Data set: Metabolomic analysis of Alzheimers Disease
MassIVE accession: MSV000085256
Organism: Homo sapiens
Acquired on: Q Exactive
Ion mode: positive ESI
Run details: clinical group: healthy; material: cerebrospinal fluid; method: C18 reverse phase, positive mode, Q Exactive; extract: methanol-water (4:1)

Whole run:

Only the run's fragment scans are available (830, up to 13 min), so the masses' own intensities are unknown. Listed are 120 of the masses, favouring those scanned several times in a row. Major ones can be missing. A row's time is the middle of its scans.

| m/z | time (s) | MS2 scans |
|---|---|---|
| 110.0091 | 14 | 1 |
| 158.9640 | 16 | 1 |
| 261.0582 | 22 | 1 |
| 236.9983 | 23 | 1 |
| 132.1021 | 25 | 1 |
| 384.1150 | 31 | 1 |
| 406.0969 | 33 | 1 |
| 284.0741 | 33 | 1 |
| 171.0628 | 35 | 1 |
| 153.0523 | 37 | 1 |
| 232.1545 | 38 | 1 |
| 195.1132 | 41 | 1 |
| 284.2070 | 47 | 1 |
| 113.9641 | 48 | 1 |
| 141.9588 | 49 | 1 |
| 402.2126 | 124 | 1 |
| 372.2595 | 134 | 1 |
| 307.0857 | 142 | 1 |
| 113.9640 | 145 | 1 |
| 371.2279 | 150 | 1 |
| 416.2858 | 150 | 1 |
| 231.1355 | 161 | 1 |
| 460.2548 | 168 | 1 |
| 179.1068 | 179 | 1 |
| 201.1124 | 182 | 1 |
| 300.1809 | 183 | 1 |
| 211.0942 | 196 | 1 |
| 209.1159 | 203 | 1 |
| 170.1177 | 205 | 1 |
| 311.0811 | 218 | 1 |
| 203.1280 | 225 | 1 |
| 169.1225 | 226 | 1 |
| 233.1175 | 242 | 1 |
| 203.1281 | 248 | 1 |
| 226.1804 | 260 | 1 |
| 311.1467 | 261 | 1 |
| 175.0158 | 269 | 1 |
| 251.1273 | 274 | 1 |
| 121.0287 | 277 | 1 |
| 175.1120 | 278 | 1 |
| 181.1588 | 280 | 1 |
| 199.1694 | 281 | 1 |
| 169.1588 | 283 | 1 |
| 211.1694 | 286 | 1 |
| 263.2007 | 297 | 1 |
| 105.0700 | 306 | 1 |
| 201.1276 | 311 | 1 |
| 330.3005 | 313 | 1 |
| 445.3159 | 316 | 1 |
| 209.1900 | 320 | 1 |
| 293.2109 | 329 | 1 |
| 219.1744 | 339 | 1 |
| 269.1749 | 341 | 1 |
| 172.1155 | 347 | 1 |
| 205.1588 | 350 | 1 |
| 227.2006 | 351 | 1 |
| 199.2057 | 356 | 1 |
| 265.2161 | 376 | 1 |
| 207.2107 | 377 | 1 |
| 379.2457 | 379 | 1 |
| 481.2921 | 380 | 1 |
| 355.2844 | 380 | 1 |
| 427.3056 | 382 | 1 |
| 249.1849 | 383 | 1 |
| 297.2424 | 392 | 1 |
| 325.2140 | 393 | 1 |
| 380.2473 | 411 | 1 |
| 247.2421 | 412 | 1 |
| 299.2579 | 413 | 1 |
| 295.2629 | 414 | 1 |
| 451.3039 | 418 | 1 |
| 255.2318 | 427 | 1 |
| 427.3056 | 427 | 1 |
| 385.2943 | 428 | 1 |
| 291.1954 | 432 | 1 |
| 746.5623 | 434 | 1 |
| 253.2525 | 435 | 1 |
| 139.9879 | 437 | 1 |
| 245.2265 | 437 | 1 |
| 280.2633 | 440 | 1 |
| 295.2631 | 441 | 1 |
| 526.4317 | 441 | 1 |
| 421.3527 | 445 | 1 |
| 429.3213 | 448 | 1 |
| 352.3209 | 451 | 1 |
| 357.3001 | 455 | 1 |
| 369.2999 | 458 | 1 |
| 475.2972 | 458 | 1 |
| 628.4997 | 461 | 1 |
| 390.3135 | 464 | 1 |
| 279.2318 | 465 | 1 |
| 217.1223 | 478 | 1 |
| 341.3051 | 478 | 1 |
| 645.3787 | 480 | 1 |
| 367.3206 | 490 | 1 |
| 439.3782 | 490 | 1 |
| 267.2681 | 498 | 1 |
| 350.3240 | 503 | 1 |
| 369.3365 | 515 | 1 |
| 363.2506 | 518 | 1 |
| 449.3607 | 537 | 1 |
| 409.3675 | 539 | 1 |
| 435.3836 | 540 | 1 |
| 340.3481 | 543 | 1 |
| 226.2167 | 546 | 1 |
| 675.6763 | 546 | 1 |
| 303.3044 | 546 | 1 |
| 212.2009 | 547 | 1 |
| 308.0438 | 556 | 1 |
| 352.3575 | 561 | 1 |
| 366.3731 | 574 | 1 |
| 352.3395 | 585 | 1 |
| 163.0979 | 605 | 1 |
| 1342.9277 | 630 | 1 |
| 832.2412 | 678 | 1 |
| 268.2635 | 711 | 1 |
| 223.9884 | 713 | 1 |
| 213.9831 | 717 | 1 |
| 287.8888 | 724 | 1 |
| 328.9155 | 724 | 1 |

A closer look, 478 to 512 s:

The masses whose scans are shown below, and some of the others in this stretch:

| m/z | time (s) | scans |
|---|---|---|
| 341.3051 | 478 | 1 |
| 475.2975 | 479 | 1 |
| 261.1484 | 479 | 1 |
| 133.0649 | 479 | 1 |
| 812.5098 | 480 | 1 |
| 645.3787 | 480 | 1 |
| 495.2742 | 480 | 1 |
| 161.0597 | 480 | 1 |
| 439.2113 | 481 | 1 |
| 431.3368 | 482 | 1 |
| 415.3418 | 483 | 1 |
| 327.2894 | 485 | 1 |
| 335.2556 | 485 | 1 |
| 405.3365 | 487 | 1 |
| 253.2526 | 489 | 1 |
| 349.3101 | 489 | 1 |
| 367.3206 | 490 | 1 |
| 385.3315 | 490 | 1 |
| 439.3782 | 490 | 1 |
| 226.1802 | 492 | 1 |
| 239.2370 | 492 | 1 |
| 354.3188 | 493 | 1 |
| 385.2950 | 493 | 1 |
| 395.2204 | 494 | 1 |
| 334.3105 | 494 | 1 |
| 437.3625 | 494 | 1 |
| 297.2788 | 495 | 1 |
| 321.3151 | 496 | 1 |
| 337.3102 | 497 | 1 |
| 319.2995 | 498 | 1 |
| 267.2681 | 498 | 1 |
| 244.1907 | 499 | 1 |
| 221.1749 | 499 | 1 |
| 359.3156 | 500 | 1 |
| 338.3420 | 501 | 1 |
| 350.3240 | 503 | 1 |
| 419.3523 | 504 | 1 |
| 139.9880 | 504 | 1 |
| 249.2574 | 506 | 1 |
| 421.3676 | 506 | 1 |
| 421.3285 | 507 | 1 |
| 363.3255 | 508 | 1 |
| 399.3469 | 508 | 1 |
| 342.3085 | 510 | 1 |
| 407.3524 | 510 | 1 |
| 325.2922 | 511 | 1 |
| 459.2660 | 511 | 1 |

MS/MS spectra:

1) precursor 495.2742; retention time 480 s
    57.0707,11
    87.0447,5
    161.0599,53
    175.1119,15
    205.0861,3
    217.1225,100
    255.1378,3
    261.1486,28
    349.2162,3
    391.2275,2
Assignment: Best ion formula, uncertain: C30H39O6+. Confidence 0.60.
Peak assignments:
57.0707 C4H9+
87.0447 C4H7O2+
161.0599 C10H9O2+
175.1119 C12H15O+
217.1225 C14H17O2+

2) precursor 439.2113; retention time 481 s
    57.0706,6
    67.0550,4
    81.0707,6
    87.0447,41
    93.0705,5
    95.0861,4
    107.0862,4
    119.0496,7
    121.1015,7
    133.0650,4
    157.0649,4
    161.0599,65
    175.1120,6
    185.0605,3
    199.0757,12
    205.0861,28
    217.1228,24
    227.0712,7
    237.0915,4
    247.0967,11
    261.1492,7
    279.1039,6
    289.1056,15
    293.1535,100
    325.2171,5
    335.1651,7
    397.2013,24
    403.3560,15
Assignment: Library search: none. Formula: undetermined. Mass differences fit C2H2O to 397.2013, C6H10O4 to 293.1535. Low-mass fragments fit 93.0705 C7H9+, 87.0447 C4H7O2+, 81.0707 C6H9+, 57.0706 C4H9+.

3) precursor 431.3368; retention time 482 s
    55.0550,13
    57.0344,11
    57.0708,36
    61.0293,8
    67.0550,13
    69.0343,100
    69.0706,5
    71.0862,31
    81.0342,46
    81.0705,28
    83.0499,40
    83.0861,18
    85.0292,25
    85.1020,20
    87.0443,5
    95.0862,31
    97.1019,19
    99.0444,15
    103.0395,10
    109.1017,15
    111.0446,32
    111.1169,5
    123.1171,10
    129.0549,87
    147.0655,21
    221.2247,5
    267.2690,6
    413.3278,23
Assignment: The ion is C24H47O6+. Confidence 1.00.
Peak assignments:
55.0550 C4H7+
57.0344 C3H5O+
57.0708 C4H9+
61.0293 C2H5O2+
67.0550 C5H7+
69.0343 C4H5O+
69.0706 C5H9+
71.0862 C5H11+
81.0342 C5H5O+
81.0705 C6H9+
83.0499 C5H7O+
83.0861 C6H11+
85.0292 C4H5O2+
85.1020 C6H13+
87.0443 C4H7O2+
95.0862 C7H11+
97.1019 C7H13+
99.0444 C5H7O2+
103.0395 C4H7O3+
109.1017 C8H13+
111.0446 C6H7O2+
111.1169 C8H15+
129.0549 C6H9O3+
147.0655 C6H11O4+
267.2690 C18H35O+
413.3278 C24H45O5+
Structure candidates, most likely first:
28% Sorbitan stearate, CCCCCCCCCCCCCCCCCC(=O)OCC(O)C1OCC(O)C1O as [M+H]+
19% CCCCCCCCCCCCCCCCCC(=O)OC(CO)C(O)C(O)C(O)CO as [M+H-H2O]+
16% [(2S,3R,4R,5R)-2,3,4,5,6-pentahydroxyhexyl] octadecanoate, CCCCCCCCCCCCCCCCCC(=O)OCC(O)C(O)C(O)C(O)CO as [M+H-H2O]+
6% CCCCCCCCCCCCCCCCCC(=O)OC(CO)C1OCC(O)C1O as [M+H]+
4% CCCCCCCCCCCCCCCCCC(=O)OC1COC(C(O)CO)C1O as [M+H]+
27% other

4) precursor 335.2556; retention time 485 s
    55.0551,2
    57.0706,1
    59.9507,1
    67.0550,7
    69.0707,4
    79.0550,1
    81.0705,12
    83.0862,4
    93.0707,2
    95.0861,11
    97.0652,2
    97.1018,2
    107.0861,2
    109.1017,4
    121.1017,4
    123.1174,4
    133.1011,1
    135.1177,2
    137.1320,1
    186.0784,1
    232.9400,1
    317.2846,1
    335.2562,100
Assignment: Best ion formula, uncertain: C19H36NaO3+. Confidence 0.64.
Peak assignments:
55.0551 C4H7+
57.0706 C4H9+
67.0550 C5H7+
69.0707 C5H9+
79.0550 C6H7+
81.0705 C6H9+
83.0862 C6H11+
93.0707 C7H9+
95.0861 C7H11+
97.0652 C6H9O+
97.1018 C7H13+
107.0861 C8H11+
109.1017 C8H13+
133.1011 C10H13+
135.1177 C10H15+
335.2562 C19H36NaO3+ precursor

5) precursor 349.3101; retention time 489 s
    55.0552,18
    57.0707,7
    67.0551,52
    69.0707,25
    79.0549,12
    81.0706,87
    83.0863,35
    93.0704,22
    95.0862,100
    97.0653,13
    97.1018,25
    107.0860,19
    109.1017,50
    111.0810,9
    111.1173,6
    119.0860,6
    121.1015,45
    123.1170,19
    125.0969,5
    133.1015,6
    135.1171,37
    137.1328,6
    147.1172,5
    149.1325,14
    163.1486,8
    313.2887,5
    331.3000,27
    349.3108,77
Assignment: The ion is C23H41O2+. Confidence 1.00.
Peak assignments:
55.0552 C4H7+
57.0707 C4H9+
67.0551 C5H7+
69.0707 C5H9+
79.0549 C6H7+
81.0706 C6H9+
83.0863 C6H11+
93.0704 C7H9+
95.0862 C7H11+
97.0653 C6H9O+
97.1018 C7H13+
107.0860 C8H11+
109.1017 C8H13+
111.0810 C7H11O+
111.1173 C8H15+
119.0860 C9H11+
125.0969 C8H13O+
133.1015 C10H13+
135.1171 C10H15+
137.1328 C10H17+
147.1172 C11H15+
149.1325 C11H17+
163.1486 C12H19+
331.3000 C23H39O+
349.3108 C23H41O2+ precursor

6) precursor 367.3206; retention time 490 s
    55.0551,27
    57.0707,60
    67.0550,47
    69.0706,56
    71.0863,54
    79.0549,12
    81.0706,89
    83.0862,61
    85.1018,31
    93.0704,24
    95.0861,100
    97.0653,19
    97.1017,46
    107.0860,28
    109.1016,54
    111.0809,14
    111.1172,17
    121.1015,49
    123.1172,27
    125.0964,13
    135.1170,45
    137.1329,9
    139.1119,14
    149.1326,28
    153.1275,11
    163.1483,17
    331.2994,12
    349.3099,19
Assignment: [M+H-H2O]+ of MG 20:1, C23H44O4. Confidence 0.92.
Peak assignments:
55.0551 C4H7+
57.0707 C4H9+
67.0550 C5H7+
69.0706 C5H9+
71.0863 C5H11+
79.0549 C6H7+
81.0706 C6H9+
83.0862 C6H11+
85.1018 C6H13+
93.0704 C7H9+
95.0861 C7H11+
97.0653 C6H9O+
97.1017 C7H13+
107.0860 C8H11+
109.1016 C8H13+
111.0809 C7H11O+
111.1172 C8H15+
125.0964 C8H13O+
135.1170 C10H15+
137.1329 C10H17+
139.1119 C9H15O+
149.1326 C11H17+
153.1275 C10H17O+
163.1483 C12H19+

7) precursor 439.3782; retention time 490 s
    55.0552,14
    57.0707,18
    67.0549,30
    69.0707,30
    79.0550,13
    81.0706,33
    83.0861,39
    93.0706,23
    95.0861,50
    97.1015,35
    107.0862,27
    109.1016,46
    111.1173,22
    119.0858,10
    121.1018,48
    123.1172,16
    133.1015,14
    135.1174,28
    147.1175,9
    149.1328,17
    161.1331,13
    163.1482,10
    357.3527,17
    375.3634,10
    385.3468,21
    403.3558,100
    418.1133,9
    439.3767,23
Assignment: The ion is C27H51O4+. Confidence 0.99.
Peak assignments:
55.0552 C4H7+
57.0707 C4H9+
67.0549 C5H7+
69.0707 C5H9+
79.0550 C6H7+
81.0706 C6H9+
83.0861 C6H11+
93.0706 C7H9+
95.0861 C7H11+
97.1015 C7H13+
107.0862 C8H11+
109.1016 C8H13+
111.1173 C8H15+
119.0858 C9H11+
133.1015 C10H13+
135.1174 C10H15+
147.1175 C11H15+
149.1328 C11H17+
161.1331 C12H17+
163.1482 C12H19+
357.3527 C26H45+
375.3634 C26H47O+
385.3468 C27H45O+
439.3767 C27H51O4+ precursor

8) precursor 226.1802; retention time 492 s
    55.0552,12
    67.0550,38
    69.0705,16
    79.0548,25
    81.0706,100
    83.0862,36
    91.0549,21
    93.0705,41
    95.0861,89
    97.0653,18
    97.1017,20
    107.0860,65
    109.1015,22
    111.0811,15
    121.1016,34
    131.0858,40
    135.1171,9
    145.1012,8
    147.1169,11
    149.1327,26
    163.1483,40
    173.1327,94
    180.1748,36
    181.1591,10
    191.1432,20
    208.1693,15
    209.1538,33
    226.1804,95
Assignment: Level 3: related to the [M+H-H2O]+ ion of Brassylic acid, O=C(O)CCCCCCCCCCCC(=O)O, with +HN -O (-0.9840 Da). That gives C13H24NO2+. Reads as O replaced by NH (such as acid to amide). The scaffold is a hypothesis.
Peak assignments:
79.0548 C6H7+
81.0706 C6H9+
83.0862 C6H11+
91.0549 C7H7+
93.0705 C7H9+
95.0861 C7H11+
97.0653 C6H9O+
97.1017 C7H13+
107.0860 C8H11+
109.1015 C8H13+
111.0811 C7H11O+
131.0858 C10H11+
135.1171 C10H15+
145.1012 C11H13+
147.1169 C11H15+
149.1327 C11H17+
163.1483 C12H19+
173.1327 C13H17+
180.1748 C12H22N+
181.1591 C12H21O+
191.1432 C13H19O+
209.1538 C13H21O2+
226.1804 C13H24NO2+ precursor

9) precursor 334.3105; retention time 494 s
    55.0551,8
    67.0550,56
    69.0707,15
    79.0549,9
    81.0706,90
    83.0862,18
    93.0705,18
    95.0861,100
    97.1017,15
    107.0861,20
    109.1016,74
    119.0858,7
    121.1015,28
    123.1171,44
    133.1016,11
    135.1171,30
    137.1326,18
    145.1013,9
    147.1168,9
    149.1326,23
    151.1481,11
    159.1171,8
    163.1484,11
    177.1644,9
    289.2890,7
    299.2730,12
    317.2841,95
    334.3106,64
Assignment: The ion is C22H40NO+. Confidence 1.00.
Peak assignments:
55.0551 C4H7+
67.0550 C5H7+
69.0707 C5H9+
79.0549 C6H7+
81.0706 C6H9+
83.0862 C6H11+
93.0705 C7H9+
95.0861 C7H11+
97.1017 C7H13+
107.0861 C8H11+
109.1016 C8H13+
119.0858 C9H11+
133.1016 C10H13+
135.1171 C10H15+
137.1326 C10H17+
145.1013 C11H13+
147.1168 C11H15+
149.1326 C11H17+
151.1481 C11H19+
159.1171 C12H15+
163.1484 C12H19+
177.1644 C13H21+
317.2841 C22H37O+
334.3106 C22H40NO+ precursor

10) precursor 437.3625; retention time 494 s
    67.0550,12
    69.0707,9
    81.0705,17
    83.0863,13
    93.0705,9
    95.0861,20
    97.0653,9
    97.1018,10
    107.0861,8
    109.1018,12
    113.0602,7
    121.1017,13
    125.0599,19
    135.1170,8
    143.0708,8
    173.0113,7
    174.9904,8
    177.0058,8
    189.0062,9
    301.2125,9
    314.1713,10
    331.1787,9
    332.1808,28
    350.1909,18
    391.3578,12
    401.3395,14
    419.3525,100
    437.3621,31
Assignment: Best ion formula, uncertain: C27H49O4+. Confidence 0.54.
Peak assignments:
67.0550 C5H7+
69.0707 C5H9+
81.0705 C6H9+
83.0863 C6H11+
93.0705 C7H9+
95.0861 C7H11+
97.0653 C6H9O+
97.1018 C7H13+
107.0861 C8H11+
109.1018 C8H13+
113.0602 C6H9O2+
125.0599 C7H9O2+
135.1170 C10H15+
143.0708 C7H11O3+
391.3578 C26H47O2+
419.3525 C27H47O3+
437.3621 C27H49O4+ precursor

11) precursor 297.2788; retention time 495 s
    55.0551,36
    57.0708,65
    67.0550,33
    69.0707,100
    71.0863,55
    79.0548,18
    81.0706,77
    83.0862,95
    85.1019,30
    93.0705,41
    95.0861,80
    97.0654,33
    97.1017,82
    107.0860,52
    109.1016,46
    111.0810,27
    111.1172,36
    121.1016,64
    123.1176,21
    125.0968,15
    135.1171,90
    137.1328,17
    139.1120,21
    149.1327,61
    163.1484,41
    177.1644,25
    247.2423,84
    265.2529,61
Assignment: Tentatively the lipid FA 18:1 methyl ester (C19H36O2, [M+H]+). Confidence 0.65.
Peak assignments:
55.0551 C4H7+
57.0708 C4H9+
67.0550 C5H7+
69.0707 C5H9+
71.0863 C5H11+
79.0548 C6H7+
81.0706 C6H9+
83.0862 C6H11+
85.1019 C6H13+
93.0705 C7H9+
95.0861 C7H11+
97.0654 C6H9O+
97.1017 C7H13+
107.0860 C8H11+
109.1016 C8H13+
111.0810 C7H11O+
111.1172 C8H15+
125.0968 C8H13O+
135.1171 C10H15+
137.1328 C10H17+
139.1120 C9H15O+
149.1327 C11H17+
163.1484 C12H19+
247.2423 C18H31+
265.2529 C18H33O+

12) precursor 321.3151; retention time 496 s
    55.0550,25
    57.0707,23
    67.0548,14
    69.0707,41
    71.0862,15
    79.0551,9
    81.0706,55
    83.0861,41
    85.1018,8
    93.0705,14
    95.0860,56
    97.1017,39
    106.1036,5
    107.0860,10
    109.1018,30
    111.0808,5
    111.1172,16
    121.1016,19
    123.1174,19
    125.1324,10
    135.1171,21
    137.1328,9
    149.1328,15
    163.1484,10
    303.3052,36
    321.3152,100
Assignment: The ion is C22H41O+. Confidence 1.00.
Peak assignments:
55.0550 C4H7+
57.0707 C4H9+
67.0548 C5H7+
69.0707 C5H9+
71.0862 C5H11+
79.0551 C6H7+
81.0706 C6H9+
83.0861 C6H11+
85.1018 C6H13+
93.0705 C7H9+
95.0860 C7H11+
97.1017 C7H13+
107.0860 C8H11+
109.1018 C8H13+
111.0808 C7H11O+
111.1172 C8H15+
125.1324 C9H17+
135.1171 C10H15+
137.1328 C10H17+
149.1328 C11H17+
163.1484 C12H19+
303.3052 C22H39+
321.3152 C22H41O+ precursor

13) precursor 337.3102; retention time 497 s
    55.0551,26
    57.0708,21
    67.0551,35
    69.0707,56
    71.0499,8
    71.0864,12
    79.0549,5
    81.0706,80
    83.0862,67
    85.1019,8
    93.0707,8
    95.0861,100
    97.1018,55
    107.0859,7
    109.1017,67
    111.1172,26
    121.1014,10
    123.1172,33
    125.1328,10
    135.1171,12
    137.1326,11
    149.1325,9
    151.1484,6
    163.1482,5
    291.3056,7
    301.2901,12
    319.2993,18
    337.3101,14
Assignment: The ion is C22H41O2+. Confidence 1.00. Likely class: Fatty Acyls.
Peak assignments:
55.0551 C4H7+
57.0708 C4H9+
67.0551 C5H7+
69.0707 C5H9+
71.0499 C4H7O+
71.0864 C5H11+
79.0549 C6H7+
81.0706 C6H9+
83.0862 C6H11+
85.1019 C6H13+
93.0707 C7H9+
95.0861 C7H11+
97.1018 C7H13+
107.0859 C8H11+
109.1017 C8H13+
111.1172 C8H15+
125.1328 C9H17+
135.1171 C10H15+
137.1326 C10H17+
149.1325 C11H17+
151.1484 C11H19+
163.1482 C12H19+
291.3056 C21H39+
301.2901 C22H37+
337.3101 C22H41O2+ precursor

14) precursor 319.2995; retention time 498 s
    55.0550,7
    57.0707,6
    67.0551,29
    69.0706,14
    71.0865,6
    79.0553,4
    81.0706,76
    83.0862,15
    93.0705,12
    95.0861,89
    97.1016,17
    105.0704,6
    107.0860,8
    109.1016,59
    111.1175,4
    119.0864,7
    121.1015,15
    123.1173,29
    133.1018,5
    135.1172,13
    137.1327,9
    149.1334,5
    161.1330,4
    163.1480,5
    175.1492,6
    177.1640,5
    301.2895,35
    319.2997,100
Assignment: The ion is C22H39O+. Confidence 1.00. Likely class: Fatty Acyls.
Peak assignments:
55.0550 C4H7+
57.0707 C4H9+
67.0551 C5H7+
69.0706 C5H9+
71.0865 C5H11+
79.0553 C6H7+
81.0706 C6H9+
83.0862 C6H11+
93.0705 C7H9+
95.0861 C7H11+
97.1016 C7H13+
105.0704 C8H9+
107.0860 C8H11+
109.1016 C8H13+
111.1175 C8H15+
119.0864 C9H11+
133.1018 C10H13+
135.1172 C10H15+
137.1327 C10H17+
149.1334 C11H17+
161.1330 C12H17+
163.1480 C12H19+
175.1492 C13H19+
177.1640 C13H21+
301.2895 C22H37+
319.2997 C22H39O+ precursor

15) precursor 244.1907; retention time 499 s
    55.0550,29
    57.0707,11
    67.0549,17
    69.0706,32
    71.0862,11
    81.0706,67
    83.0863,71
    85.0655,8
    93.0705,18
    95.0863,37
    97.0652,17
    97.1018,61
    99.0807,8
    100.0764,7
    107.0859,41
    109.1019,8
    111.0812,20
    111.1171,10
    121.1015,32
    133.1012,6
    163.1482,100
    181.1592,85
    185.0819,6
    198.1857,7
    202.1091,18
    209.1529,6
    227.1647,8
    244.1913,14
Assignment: The ion is C13H26NO3+. Confidence 1.00.
Peak assignments:
55.0550 C4H7+
57.0707 C4H9+
67.0549 C5H7+
69.0706 C5H9+
71.0862 C5H11+
81.0706 C6H9+
83.0863 C6H11+
85.0655 C5H9O+
93.0705 C7H9+
95.0863 C7H11+
97.0652 C6H9O+
97.1018 C7H13+
99.0807 C6H11O+
100.0764 C5H10NO+
107.0859 C8H11+
109.1019 C8H13+
111.0812 C7H11O+
111.1171 C8H15+
133.1012 C10H13+
163.1482 C12H19+
181.1592 C12H21O+
198.1857 C12H24NO+
227.1647 C13H23O3+
244.1913 C13H26NO3+ precursor

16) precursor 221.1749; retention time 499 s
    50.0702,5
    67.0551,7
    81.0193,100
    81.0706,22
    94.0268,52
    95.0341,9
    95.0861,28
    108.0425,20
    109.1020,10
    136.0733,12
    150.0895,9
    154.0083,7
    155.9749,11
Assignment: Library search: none. Formula: undetermined.

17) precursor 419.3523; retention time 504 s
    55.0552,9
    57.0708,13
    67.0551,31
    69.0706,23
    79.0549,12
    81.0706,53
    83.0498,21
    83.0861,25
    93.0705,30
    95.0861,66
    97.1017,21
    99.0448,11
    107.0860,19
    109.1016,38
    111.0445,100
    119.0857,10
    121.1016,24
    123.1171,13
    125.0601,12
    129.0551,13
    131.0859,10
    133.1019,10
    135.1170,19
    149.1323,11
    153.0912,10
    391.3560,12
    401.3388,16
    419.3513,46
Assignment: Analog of Cholestan-3-One (CC(C)CCCC(C)C1CCC2C3CCC4CC(=O)CCC4(C)C3CCC12C); mass difference +31.9898, +O2. Likely C27H46O3, observed as [M+H]+. The scaffold is a hypothesis.
Peak assignments:
55.0552 C4H7+
57.0708 C4H9+
67.0551 C5H7+
69.0706 C5H9+
79.0549 C6H7+
81.0706 C6H9+
83.0861 C6H11+
93.0705 C7H9+
95.0861 C7H11+
97.1017 C7H13+
99.0448 C5H7O2+
107.0860 C8H11+
109.1016 C8H13+
111.0445 C6H7O2+
119.0857 C9H11+
125.0601 C7H9O2+
129.0551 C6H9O3+
131.0859 C10H11+
133.1019 C10H13+
135.1170 C10H15+
149.1323 C11H17+
153.0912 C9H13O2+
419.3513 C27H47O3+ precursor

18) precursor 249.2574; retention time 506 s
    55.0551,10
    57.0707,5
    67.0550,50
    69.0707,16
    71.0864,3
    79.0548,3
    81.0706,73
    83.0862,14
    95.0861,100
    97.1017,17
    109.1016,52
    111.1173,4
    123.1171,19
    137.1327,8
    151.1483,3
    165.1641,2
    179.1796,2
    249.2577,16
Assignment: The ion is C18H33+. Confidence 1.00.
Peak assignments:
55.0551 C4H7+
57.0707 C4H9+
67.0550 C5H7+
69.0707 C5H9+
81.0706 C6H9+
83.0862 C6H11+
95.0861 C7H11+
97.1017 C7H13+
109.1016 C8H13+
111.1173 C8H15+
137.1327 C10H17+
249.2577 C18H33+ precursor

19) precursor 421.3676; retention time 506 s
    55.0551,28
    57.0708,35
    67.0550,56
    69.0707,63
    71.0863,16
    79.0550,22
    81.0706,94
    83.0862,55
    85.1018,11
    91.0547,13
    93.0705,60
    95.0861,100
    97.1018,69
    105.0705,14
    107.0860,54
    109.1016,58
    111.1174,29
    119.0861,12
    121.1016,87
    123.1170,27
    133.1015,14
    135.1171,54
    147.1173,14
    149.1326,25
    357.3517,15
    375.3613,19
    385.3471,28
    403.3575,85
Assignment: The ion is C27H49O3+. Confidence 0.99.
Peak assignments:
55.0551 C4H7+
57.0708 C4H9+
67.0550 C5H7+
69.0707 C5H9+
71.0863 C5H11+
79.0550 C6H7+
81.0706 C6H9+
83.0862 C6H11+
85.1018 C6H13+
91.0547 C7H7+
93.0705 C7H9+
95.0861 C7H11+
97.1018 C7H13+
105.0705 C8H9+
107.0860 C8H11+
109.1016 C8H13+
111.1174 C8H15+
119.0861 C9H11+
133.1015 C10H13+
135.1171 C10H15+
147.1173 C11H15+
149.1326 C11H17+
385.3471 C27H45O+
403.3575 C27H47O2+

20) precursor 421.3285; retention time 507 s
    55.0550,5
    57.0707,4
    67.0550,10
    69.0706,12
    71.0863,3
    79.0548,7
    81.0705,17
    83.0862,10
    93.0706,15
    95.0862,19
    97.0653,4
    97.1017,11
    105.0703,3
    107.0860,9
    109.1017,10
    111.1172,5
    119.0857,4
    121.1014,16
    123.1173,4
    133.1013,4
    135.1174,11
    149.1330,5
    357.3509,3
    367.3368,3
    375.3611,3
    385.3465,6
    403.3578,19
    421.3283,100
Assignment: Ion C24H46NaO4+, likely [M+Na]+ of C24H46O4; structure open. Another ion of the same compound would help confirm this. Confidence 0.92.
Peak assignments:
55.0550 C4H7+
57.0707 C4H9+
67.0550 C5H7+
69.0706 C5H9+
71.0863 C5H11+
79.0548 C6H7+
81.0705 C6H9+
83.0862 C6H11+
93.0706 C7H9+
95.0862 C7H11+
97.0653 C6H9O+
97.1017 C7H13+
105.0703 C8H9+
107.0860 C8H11+
109.1017 C8H13+
111.1172 C8H15+
119.0857 C9H11+
133.1013 C10H13+
135.1174 C10H15+
149.1330 C11H17+
421.3283 C24H46NaO4+ precursor

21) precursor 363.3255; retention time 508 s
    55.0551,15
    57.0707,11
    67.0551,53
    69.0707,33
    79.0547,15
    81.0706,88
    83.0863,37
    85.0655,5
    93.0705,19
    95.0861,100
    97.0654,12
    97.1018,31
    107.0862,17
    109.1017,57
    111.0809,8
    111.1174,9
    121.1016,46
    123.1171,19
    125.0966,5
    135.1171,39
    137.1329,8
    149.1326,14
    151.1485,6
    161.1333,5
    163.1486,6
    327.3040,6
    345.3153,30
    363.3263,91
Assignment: Appears at about the same time as scan 20, and the two masses fit one molecule, C24H46O4, as [M+Na]+ there and [M+H-2H2O]+ here. The ion is then C24H43O2+.
Peak assignments:
55.0551 C4H7+
57.0707 C4H9+
67.0551 C5H7+
69.0707 C5H9+
79.0547 C6H7+
81.0706 C6H9+
83.0863 C6H11+
85.0655 C5H9O+
93.0705 C7H9+
95.0861 C7H11+
97.0654 C6H9O+
97.1018 C7H13+
107.0862 C8H11+
109.1017 C8H13+
111.0809 C7H11O+
111.1174 C8H15+
125.0966 C8H13O+
135.1171 C10H15+
137.1329 C10H17+
149.1326 C11H17+
151.1485 C11H19+
161.1333 C12H17+
163.1486 C12H19+
363.3263 C24H43O2+ precursor

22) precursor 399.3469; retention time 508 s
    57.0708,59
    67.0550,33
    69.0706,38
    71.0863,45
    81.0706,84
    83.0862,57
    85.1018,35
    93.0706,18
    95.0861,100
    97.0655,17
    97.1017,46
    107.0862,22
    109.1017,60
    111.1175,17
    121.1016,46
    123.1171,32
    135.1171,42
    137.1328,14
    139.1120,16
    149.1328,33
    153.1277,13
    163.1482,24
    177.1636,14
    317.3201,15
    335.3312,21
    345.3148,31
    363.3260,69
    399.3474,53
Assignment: Elutes with scan 20, and together they fit one molecule, C24H46O4, as [M+Na]+ there and [M+H]+ here. [M+H]+ of C24H46O4; a weak lead is Tetracosanedioic acid, O=C(O)CCCCCCCCCCCCCCCCCCCCCCC(=O)O or something close to it. Confidence 0.50.
Peak assignments:
57.0708 C4H9+
67.0550 C5H7+
69.0706 C5H9+
71.0863 C5H11+
81.0706 C6H9+
83.0862 C6H11+
85.1018 C6H13+
93.0706 C7H9+
95.0861 C7H11+
97.0655 C6H9O+
97.1017 C7H13+
107.0862 C8H11+
109.1017 C8H13+
111.1175 C8H15+
135.1171 C10H15+
137.1328 C10H17+
139.1120 C9H15O+
149.1328 C11H17+
153.1277 C10H17O+
163.1482 C12H19+
177.1636 C13H21+
335.3312 C23H43O+
399.3474 C24H47O4+ precursor

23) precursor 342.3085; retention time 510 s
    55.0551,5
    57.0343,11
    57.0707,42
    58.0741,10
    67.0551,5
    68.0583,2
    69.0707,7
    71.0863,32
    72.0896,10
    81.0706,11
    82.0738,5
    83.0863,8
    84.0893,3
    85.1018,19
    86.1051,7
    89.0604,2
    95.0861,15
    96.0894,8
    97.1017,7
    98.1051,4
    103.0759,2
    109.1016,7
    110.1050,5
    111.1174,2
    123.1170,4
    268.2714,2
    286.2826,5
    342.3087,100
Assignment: Tentatively the lipid MG 18:0 (C21H42O4, [M+H-H2O]+). The selected precursor is its M+1 isotope peak. Confidence 0.58.

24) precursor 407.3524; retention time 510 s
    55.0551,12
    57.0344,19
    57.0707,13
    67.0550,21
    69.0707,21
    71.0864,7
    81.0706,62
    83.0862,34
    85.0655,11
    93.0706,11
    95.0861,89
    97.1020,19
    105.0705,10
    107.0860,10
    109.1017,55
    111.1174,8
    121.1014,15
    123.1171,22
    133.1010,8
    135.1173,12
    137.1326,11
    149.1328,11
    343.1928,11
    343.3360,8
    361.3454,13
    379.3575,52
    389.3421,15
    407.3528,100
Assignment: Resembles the [M+H-H2O]+ spectrum of MG 18:1 (m/z 339.2894); the precursor differs by +C5H8. Ion formula C26H47O3+. The scaffold is a hypothesis.
Peak assignments:
55.0551 C4H7+
57.0344 C3H5O+
57.0707 C4H9+
67.0550 C5H7+
69.0707 C5H9+
71.0864 C5H11+
81.0706 C6H9+
83.0862 C6H11+
85.0655 C5H9O+
93.0706 C7H9+
95.0861 C7H11+
97.1020 C7H13+
105.0705 C8H9+
107.0860 C8H11+
109.1017 C8H13+
111.1174 C8H15+
133.1010 C10H13+
135.1173 C10H15+
137.1326 C10H17+
149.1328 C11H17+
389.3421 C26H45O2+
407.3528 C26H47O3+ precursor

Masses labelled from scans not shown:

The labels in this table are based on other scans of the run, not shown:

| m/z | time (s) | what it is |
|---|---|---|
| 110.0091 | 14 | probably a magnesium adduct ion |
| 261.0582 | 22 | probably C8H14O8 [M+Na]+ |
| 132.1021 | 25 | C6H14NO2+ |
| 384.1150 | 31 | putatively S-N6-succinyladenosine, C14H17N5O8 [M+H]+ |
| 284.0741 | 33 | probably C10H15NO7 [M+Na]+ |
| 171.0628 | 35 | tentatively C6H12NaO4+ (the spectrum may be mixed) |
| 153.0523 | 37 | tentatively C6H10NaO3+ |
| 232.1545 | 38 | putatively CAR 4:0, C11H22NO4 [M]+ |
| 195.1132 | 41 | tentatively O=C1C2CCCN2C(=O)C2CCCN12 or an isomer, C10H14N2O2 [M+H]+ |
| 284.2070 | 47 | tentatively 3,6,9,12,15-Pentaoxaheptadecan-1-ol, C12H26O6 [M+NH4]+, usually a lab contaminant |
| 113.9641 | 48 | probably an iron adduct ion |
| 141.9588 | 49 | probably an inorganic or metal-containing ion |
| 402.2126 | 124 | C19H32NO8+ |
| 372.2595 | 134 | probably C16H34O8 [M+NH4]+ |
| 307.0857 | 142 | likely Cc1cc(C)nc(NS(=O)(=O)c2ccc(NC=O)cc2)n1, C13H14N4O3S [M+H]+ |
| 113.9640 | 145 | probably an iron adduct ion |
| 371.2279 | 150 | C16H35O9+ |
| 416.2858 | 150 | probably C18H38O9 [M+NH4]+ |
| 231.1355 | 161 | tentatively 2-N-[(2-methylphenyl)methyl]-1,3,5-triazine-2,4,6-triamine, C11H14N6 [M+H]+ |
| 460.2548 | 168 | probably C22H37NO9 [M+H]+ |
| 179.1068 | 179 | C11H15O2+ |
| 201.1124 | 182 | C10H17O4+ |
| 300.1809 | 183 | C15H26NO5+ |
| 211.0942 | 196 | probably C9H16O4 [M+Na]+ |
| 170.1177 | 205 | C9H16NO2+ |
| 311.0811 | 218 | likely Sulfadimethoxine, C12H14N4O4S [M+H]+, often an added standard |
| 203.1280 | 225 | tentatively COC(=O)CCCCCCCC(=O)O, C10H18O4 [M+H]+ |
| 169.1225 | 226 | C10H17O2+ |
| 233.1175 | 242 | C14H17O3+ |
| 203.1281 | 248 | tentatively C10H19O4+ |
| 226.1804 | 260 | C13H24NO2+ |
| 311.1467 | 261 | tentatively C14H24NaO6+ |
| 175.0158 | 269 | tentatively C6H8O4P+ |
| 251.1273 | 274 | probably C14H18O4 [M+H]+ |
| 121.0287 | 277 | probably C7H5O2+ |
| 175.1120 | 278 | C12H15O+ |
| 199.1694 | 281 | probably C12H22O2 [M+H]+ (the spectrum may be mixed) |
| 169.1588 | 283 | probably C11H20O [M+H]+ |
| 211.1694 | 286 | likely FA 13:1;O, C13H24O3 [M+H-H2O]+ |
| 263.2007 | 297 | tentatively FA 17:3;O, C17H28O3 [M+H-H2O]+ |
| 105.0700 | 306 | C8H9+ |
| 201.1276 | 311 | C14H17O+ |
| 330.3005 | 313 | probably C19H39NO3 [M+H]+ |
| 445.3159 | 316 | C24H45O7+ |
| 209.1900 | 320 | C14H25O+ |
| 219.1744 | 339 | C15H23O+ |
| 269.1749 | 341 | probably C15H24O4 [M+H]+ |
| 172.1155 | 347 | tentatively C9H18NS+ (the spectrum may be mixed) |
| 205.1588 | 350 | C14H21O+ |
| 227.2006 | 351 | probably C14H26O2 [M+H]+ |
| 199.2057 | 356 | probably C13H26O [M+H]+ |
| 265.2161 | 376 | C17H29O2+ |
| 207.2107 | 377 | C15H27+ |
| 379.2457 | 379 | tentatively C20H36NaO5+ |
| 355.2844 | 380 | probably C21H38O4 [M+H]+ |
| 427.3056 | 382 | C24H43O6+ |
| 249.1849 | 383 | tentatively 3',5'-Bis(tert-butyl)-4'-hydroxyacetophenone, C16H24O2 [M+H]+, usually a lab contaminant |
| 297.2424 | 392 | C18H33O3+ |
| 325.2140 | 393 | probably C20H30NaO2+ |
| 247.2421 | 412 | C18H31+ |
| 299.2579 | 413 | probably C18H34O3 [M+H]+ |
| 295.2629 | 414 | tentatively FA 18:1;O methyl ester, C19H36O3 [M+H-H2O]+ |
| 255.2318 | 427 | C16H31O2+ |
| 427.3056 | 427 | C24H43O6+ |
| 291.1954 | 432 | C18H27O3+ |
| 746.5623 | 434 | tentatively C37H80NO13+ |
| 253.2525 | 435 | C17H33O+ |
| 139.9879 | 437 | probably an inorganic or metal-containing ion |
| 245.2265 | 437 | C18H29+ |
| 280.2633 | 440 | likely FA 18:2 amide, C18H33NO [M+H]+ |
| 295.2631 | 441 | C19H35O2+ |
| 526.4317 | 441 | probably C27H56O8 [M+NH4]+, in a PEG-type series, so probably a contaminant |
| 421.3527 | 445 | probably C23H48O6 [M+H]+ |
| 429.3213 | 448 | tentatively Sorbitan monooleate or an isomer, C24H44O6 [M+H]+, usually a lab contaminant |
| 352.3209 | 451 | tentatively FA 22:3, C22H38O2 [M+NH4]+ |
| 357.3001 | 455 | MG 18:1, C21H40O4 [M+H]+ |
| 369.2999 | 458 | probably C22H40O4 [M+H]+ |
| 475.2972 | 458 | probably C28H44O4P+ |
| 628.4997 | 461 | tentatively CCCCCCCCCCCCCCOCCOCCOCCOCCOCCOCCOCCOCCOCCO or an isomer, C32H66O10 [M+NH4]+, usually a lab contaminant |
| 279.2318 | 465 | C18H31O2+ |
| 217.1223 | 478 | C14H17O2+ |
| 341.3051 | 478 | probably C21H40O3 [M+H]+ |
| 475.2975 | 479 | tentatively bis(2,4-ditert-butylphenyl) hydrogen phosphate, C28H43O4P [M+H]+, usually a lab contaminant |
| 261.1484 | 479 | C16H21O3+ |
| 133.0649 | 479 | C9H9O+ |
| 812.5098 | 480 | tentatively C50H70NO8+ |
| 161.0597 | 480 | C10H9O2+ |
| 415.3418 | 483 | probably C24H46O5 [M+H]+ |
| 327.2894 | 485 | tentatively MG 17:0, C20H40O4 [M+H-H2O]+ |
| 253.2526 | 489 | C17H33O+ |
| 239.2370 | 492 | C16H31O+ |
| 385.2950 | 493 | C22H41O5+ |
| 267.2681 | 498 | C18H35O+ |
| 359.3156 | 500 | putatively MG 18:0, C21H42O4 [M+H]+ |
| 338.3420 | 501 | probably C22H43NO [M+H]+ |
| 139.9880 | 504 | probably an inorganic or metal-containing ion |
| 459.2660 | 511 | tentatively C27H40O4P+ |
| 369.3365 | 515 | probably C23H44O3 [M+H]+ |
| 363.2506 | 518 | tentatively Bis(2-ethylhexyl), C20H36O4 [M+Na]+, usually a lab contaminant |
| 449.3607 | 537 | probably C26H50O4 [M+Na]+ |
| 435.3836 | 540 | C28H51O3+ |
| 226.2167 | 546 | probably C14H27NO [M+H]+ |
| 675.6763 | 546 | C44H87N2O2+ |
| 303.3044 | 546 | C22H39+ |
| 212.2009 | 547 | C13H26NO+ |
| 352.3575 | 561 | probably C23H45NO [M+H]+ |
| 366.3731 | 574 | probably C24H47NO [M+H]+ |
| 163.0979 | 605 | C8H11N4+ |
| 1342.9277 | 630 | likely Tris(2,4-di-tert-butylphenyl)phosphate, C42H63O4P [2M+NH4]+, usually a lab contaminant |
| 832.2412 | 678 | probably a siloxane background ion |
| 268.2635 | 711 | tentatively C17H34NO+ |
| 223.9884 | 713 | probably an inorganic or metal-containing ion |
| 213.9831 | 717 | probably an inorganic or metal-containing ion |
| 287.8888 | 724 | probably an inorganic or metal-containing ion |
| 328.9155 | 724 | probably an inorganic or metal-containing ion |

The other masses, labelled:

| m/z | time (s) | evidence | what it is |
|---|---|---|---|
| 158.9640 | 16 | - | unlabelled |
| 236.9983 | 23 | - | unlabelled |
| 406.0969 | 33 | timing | probably [M+Na]+ of the molecule that gives 384.1150 (putatively S-N6-succinyladenosine) |
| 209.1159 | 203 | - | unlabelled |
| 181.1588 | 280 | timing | probably [M+H-H2O]+ of the molecule that gives 199.1694 (C12H22O2) |
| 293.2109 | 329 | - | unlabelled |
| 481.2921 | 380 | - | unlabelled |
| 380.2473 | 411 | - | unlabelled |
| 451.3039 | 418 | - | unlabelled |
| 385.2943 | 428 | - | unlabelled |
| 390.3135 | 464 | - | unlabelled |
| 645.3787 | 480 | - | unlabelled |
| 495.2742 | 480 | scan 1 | tentatively C30H39O6+ |
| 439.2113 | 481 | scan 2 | unlabelled |
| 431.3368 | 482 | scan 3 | C24H47O6+ |
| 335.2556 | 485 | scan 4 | tentatively C19H36NaO3+ |
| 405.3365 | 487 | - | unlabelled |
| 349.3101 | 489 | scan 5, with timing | probably [M+H-2H2O]+ of the molecule that gives 367.3206 (MG 20:1) |
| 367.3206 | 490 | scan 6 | MG 20:1, C23H44O4 [M+H-H2O]+ |
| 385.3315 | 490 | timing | probably [M+H]+ of the molecule that gives 367.3206 (MG 20:1) |
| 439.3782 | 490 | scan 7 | C27H51O4+ |
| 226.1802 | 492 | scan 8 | C13H24NO2+ |
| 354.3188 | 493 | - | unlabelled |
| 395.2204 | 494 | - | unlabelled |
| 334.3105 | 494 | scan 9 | C22H40NO+ |
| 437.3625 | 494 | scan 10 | tentatively C27H49O4+ |
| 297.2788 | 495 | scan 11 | tentatively FA 18:1 methyl ester, C19H36O2 [M+H]+ |
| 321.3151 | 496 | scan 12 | C22H41O+ |
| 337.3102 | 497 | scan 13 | C22H41O2+ |
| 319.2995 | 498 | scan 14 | C22H39O+ |
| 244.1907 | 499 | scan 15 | C13H26NO3+ |
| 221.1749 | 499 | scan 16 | unlabelled |
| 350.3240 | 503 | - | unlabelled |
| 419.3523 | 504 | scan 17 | probably C27H46O3 [M+H]+ |
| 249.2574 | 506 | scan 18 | C18H33+ |
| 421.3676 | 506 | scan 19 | C27H49O3+ |
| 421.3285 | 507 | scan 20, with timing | probably [M+Na]+ of the molecule that gives 399.3469 (tentatively Tetracosanedioic acid or an isomer) |
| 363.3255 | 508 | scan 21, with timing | probably [M+H-2H2O]+ of the molecule that gives 399.3469 (tentatively Tetracosanedioic acid or an isomer) |
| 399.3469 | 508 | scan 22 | tentatively Tetracosanedioic acid or an isomer, C24H46O4 [M+H]+ |
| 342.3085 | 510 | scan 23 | perhaps an isotope peak of C21H41O3+ |
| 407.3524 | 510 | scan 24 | C26H47O3+ |
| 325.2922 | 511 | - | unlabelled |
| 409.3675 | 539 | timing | probably [M+H-H2O]+ of the molecule that gives 449.3607 (C26H50O4) |
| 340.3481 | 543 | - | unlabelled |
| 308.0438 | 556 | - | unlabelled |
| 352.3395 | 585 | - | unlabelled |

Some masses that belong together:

- At 31 s, 2 masses probably come from one molecule, putatively S-N6-succinyladenosine (C14H17N5O8): 384.1150 [M+H]+ and 406.0969 [M+Na]+.
- At 281 s, 2 masses probably come from one molecule, C12H22O2: 199.1694 [M+H]+ and 181.1588 [M+H-H2O]+.
- At 490 s, 3 masses probably come from one molecule, MG 20:1 (C23H44O4): 367.3206 [M+H-H2O]+, 385.3315 [M+H]+ and 349.3101 [M+H-2H2O]+.
- At 508 s, 3 masses probably come from one molecule, tentatively Tetracosanedioic acid or an isomer (C24H46O4): 399.3469 [M+H]+, 421.3285 [M+Na]+ and 363.3255 [M+H-2H2O]+.
- At 537 s, 2 masses probably come from one molecule, C26H50O4: 449.3607 [M+Na]+ and 409.3675 [M+H-H2O]+.